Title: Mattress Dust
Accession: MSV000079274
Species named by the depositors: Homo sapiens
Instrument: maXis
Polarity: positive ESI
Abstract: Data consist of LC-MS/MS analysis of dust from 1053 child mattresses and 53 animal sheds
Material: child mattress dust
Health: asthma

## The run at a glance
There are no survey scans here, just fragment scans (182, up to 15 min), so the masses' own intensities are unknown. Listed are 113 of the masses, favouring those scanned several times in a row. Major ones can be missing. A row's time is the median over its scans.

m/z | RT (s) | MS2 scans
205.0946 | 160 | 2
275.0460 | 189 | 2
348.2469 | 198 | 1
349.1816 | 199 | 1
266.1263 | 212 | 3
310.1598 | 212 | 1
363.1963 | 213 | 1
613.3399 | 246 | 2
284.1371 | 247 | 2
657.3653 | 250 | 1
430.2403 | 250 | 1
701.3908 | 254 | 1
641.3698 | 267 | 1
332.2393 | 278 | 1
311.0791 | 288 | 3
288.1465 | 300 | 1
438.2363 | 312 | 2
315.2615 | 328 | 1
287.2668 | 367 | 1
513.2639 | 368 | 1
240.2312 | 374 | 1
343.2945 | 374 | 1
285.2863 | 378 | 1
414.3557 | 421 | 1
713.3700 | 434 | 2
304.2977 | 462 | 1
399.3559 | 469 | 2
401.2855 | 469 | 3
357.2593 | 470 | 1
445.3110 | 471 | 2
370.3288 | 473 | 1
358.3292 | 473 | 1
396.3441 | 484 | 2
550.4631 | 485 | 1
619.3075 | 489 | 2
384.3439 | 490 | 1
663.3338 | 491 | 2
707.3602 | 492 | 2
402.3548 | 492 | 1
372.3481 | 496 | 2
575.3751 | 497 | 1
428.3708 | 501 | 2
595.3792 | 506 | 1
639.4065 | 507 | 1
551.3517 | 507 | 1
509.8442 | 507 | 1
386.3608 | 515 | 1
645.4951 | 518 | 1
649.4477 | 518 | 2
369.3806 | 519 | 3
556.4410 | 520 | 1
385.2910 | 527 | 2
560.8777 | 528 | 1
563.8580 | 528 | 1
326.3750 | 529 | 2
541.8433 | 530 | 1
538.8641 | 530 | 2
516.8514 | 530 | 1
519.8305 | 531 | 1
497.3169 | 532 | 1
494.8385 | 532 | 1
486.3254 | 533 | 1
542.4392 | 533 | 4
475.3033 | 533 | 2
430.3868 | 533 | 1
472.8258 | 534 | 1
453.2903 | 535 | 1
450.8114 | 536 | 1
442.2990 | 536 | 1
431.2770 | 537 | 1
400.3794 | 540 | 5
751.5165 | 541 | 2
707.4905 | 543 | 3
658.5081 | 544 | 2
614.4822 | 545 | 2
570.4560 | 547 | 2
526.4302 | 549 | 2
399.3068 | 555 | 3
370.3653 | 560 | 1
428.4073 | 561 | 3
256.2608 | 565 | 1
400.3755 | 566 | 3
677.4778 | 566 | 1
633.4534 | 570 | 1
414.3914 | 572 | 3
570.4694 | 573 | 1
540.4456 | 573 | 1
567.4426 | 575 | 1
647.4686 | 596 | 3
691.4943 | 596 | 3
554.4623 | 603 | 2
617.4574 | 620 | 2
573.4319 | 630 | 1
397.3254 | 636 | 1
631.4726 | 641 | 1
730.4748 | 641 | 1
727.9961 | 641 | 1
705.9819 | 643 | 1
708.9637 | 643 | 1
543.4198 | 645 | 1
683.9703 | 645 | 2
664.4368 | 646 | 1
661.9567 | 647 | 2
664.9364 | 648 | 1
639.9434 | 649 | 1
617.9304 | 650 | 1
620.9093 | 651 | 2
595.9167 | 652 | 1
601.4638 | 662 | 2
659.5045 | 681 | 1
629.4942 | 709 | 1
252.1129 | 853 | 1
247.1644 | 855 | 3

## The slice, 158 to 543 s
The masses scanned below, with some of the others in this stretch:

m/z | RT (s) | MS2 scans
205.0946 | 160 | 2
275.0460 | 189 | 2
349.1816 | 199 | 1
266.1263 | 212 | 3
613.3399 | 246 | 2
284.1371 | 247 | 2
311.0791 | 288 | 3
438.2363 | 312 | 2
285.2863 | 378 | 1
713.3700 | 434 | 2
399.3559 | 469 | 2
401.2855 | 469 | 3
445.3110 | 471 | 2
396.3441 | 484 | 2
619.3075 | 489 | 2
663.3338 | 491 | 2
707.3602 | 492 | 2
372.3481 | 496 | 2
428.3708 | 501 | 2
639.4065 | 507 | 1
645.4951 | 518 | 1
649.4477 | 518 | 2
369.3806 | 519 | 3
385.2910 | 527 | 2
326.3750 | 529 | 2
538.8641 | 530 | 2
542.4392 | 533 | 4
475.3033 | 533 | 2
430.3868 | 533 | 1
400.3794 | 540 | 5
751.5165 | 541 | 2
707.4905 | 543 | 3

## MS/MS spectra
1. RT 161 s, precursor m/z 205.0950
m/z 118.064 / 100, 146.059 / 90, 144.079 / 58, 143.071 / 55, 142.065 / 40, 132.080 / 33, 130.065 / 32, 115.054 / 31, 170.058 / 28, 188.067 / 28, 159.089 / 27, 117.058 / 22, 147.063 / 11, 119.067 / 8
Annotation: Neutral losses: H2O + NH3 to 170.058, CH2O2 to 159.089. Assigned ions: 146.059 C9H8NO+, 118.064 C8H8N+. [M+H]+ of C11H12N2O2, probably Tryptophan, NC(Cc1c[nH]c2ccccc12)C(=O)O. Likely class: Indoles and derivatives.
Ranked candidates for C11H12N2O2 [M+H]+:
- Tryptophan, NC(Cc1c[nH]c2ccccc12)C(=O)O: 0.72
- not listed: 0.28

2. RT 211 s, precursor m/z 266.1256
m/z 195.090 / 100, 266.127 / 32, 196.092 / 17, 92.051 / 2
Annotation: Likely formula C16H15N3O ([M+H]+, ion C16H16N3O+).

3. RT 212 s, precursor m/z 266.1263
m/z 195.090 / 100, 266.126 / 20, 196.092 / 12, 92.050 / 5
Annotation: Fragments: 195.090 C13H11N2+, 92.050 C6H6N+. Likely formula C16H15N3O ([M+H]+, ion C16H16N3O+).

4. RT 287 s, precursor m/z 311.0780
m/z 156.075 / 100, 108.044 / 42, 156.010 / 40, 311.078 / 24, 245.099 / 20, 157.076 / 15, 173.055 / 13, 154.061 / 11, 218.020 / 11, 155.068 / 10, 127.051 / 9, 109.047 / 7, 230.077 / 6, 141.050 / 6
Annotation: [M+H]+ of C12H14N4O4S, probably Sulfadimethoxine, COc1cc(NS(=O)(=O)c2ccc(N)cc2)nc(OC)n1. This scan alone may not settle the call.
Ranked candidates for C12H14N4O4S [M+H]+:
- Sulfadimethoxine, COc1cc(NS(=O)(=O)c2ccc(N)cc2)nc(OC)n1: 0.74
- sulphamoprine, COc1cc(OC)nc(NS(=O)(=O)c2ccc(N)cc2)n1: 0.08
- Sulfadoxine, COc1ncnc(NS(=O)(=O)c2ccc(N)cc2)c1OC: 0.05
- not listed: 0.13

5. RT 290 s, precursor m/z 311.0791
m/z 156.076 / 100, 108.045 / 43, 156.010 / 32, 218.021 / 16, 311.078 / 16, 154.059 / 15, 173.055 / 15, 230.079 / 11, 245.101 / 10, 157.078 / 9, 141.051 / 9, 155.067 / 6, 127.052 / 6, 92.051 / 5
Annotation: Fragment formulas: 156.076 C6H10N3O2+, 108.045 C6H6NO+. [M+H]+ of C12H14N4O4S, probably Sulfadimethoxine, COc1cc(NS(=O)(=O)c2ccc(N)cc2)nc(OC)n1. Likely class: Benzene and substituted derivatives.
Ranked candidates for C12H14N4O4S [M+H]+:
- Sulfadimethoxine, COc1cc(NS(=O)(=O)c2ccc(N)cc2)nc(OC)n1: 0.78
- sulphamoprine, COc1cc(OC)nc(NS(=O)(=O)c2ccc(N)cc2)n1: 0.09
- Sulfadoxine, COc1ncnc(NS(=O)(=O)c2ccc(N)cc2)c1OC: 0.05
- not listed: 0.08

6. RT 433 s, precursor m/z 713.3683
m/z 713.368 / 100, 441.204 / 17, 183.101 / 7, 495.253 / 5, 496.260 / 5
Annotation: Best ion formula, uncertain: C42H50N4NaO5+.

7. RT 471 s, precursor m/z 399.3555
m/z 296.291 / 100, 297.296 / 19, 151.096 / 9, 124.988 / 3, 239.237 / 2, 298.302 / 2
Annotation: Likely pendecamaine, CCCCCCCCCCCCCCCC(=O)NCCC[N+](C)(C)CC(=O)[O-] or a close isomer (C23H46N2O3, [M+H]+). Likely class: Carboxylic acids and derivatives.

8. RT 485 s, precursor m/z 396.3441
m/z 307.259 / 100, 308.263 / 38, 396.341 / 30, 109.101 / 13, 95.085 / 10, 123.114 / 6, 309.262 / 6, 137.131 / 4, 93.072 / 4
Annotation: Fragments: 137.131 C10H17+, 109.101 C8H13+, 95.085 C7H11+. Best ion formula, uncertain: C24H46NO3+. Much of the strong signal is not assigned to this ion.

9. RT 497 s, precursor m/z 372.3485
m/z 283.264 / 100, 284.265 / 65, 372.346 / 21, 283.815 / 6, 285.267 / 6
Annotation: Tentatively 2-hexadecanoyloxyethyl-(2-hydroxyethyl)-dimethylazanium, CCCCCCCCCCCCCCCC(=O)OCC[N+](C)(C)CCO or a related isomer (C22H46NO3, [M]+). Likely class: Organonitrogen compounds.

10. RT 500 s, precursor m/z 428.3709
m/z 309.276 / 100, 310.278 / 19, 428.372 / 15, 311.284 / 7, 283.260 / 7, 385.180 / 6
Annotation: Fragments: 309.276 C20H37O2+, 283.260 C18H35O2+. Likely formula C25H50NO4 ([M]+, ion C25H50NO4+).
Ranked candidates for C25H50NO4 [M]+:
- CCCCCCCCC=CCCCCCCCC(=O)OCC[N+](C)(CCO)CCO: 0.38
- not listed: 0.62

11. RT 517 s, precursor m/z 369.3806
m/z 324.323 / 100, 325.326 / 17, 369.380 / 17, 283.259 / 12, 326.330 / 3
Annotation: Neutral losses: C2H7N to 324.323. Likely Stearamidopropyl dimethylamine, CCCCCCCCCCCCCCCCCC(=O)NCCCN(C)C or a close isomer (C23H48N2O, [M+H]+). Likely class: Fatty Acyls.

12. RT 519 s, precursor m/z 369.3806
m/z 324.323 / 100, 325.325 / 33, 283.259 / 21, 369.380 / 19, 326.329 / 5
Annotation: Neutral losses: C2H7N to 324.323. Likely Stearamidopropyl dimethylamine, CCCCCCCCCCCCCCCCCC(=O)NCCCN(C)C or a close isomer (C23H48N2O, [M+H]+).

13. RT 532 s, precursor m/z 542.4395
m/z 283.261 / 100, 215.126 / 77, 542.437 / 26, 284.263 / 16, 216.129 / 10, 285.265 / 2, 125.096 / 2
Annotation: Fragments: 283.261 C18H35O2+, 215.126 C11H19O4+. Best ion formula, uncertain: C31H60NO6+.
Ranked candidates for C31H60NO6 [M]+:
- CCCCCCCCCCCCCCCC(=O)OCC[N+](C)(C)CCOC(=O)CCCCCCCC(=O)O (in silico): 0.15
- not listed: 0.85

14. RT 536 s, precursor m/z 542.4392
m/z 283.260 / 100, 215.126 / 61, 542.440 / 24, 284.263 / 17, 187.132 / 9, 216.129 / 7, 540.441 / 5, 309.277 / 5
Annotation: Assigned ions: 283.260 C18H35O2+, 215.126 C11H19O4+, 187.132 C10H19O3+. Best ion formula, uncertain: C31H60NO6+.
Ranked candidates for C31H60NO6 [M]+:
- CCCCCCCCCCCCCCCC(=O)OCC[N+](C)(C)CCOC(=O)CCCCCCCC(=O)O (in silico): 0.15
- not listed: 0.85

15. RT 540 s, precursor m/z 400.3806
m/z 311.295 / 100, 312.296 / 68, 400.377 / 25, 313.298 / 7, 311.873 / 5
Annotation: Tentatively 2-hydroxyethyl-dimethyl-(2-octadecanoyloxyethyl)azanium, CCCCCCCCCCCCCCCCCC(=O)OCC[N+](C)(C)CCO or a related isomer (C24H50NO3, [M]+).

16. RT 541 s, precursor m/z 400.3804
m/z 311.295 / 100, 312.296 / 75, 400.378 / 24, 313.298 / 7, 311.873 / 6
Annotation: Tentatively 2-hydroxyethyl-dimethyl-(2-octadecanoyloxyethyl)azanium, CCCCCCCCCCCCCCCCCC(=O)OCC[N+](C)(C)CCO or a related isomer (C24H50NO3, [M]+).

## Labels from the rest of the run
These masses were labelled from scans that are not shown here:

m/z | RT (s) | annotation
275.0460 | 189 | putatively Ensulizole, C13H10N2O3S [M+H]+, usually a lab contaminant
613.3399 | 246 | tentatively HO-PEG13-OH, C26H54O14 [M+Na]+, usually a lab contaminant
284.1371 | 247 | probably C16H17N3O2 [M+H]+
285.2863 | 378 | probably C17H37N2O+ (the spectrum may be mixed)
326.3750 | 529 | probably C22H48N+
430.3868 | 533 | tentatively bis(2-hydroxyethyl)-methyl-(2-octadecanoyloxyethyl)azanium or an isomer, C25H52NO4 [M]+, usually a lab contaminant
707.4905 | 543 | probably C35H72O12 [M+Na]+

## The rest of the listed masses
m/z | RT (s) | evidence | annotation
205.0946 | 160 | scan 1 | likely Tryptophan, C11H12N2O2 [M+H]+
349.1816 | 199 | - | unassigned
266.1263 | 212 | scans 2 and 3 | probably C16H15N3O [M+H]+
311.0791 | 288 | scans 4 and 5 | likely Sulfadimethoxine, C12H14N4O4S [M+H]+, often an added standard
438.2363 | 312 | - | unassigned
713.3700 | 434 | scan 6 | tentatively C42H50N4NaO5+
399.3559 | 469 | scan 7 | likely pendecamaine or an isomer, C23H46N2O3 [M+H]+, usually a lab contaminant
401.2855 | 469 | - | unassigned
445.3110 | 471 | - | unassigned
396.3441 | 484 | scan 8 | tentatively C24H46NO3+ (the spectrum may be mixed)
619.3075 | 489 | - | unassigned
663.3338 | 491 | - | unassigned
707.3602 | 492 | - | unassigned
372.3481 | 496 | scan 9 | tentatively 2-hexadecanoyloxyethyl-(2-hydroxyethyl)-dimethylazanium or an isomer, C22H46NO3 [M]+
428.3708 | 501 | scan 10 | probably C25H50NO4 [M]+
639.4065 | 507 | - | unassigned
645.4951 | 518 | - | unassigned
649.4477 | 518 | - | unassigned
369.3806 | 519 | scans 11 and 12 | likely Stearamidopropyl dimethylamine or an isomer, C23H48N2O [M+H]+, usually a lab contaminant
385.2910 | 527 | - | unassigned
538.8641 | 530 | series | likely an ethoxylated polymer, in a series 44.026 Da apart in neutral mass
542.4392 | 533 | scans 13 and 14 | tentatively C31H60NO6+
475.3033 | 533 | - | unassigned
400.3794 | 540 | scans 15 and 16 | tentatively 2-hydroxyethyl-dimethyl-(2-octadecanoyloxyethyl)azanium or an isomer, C24H50NO3 [M]+, usually a lab contaminant
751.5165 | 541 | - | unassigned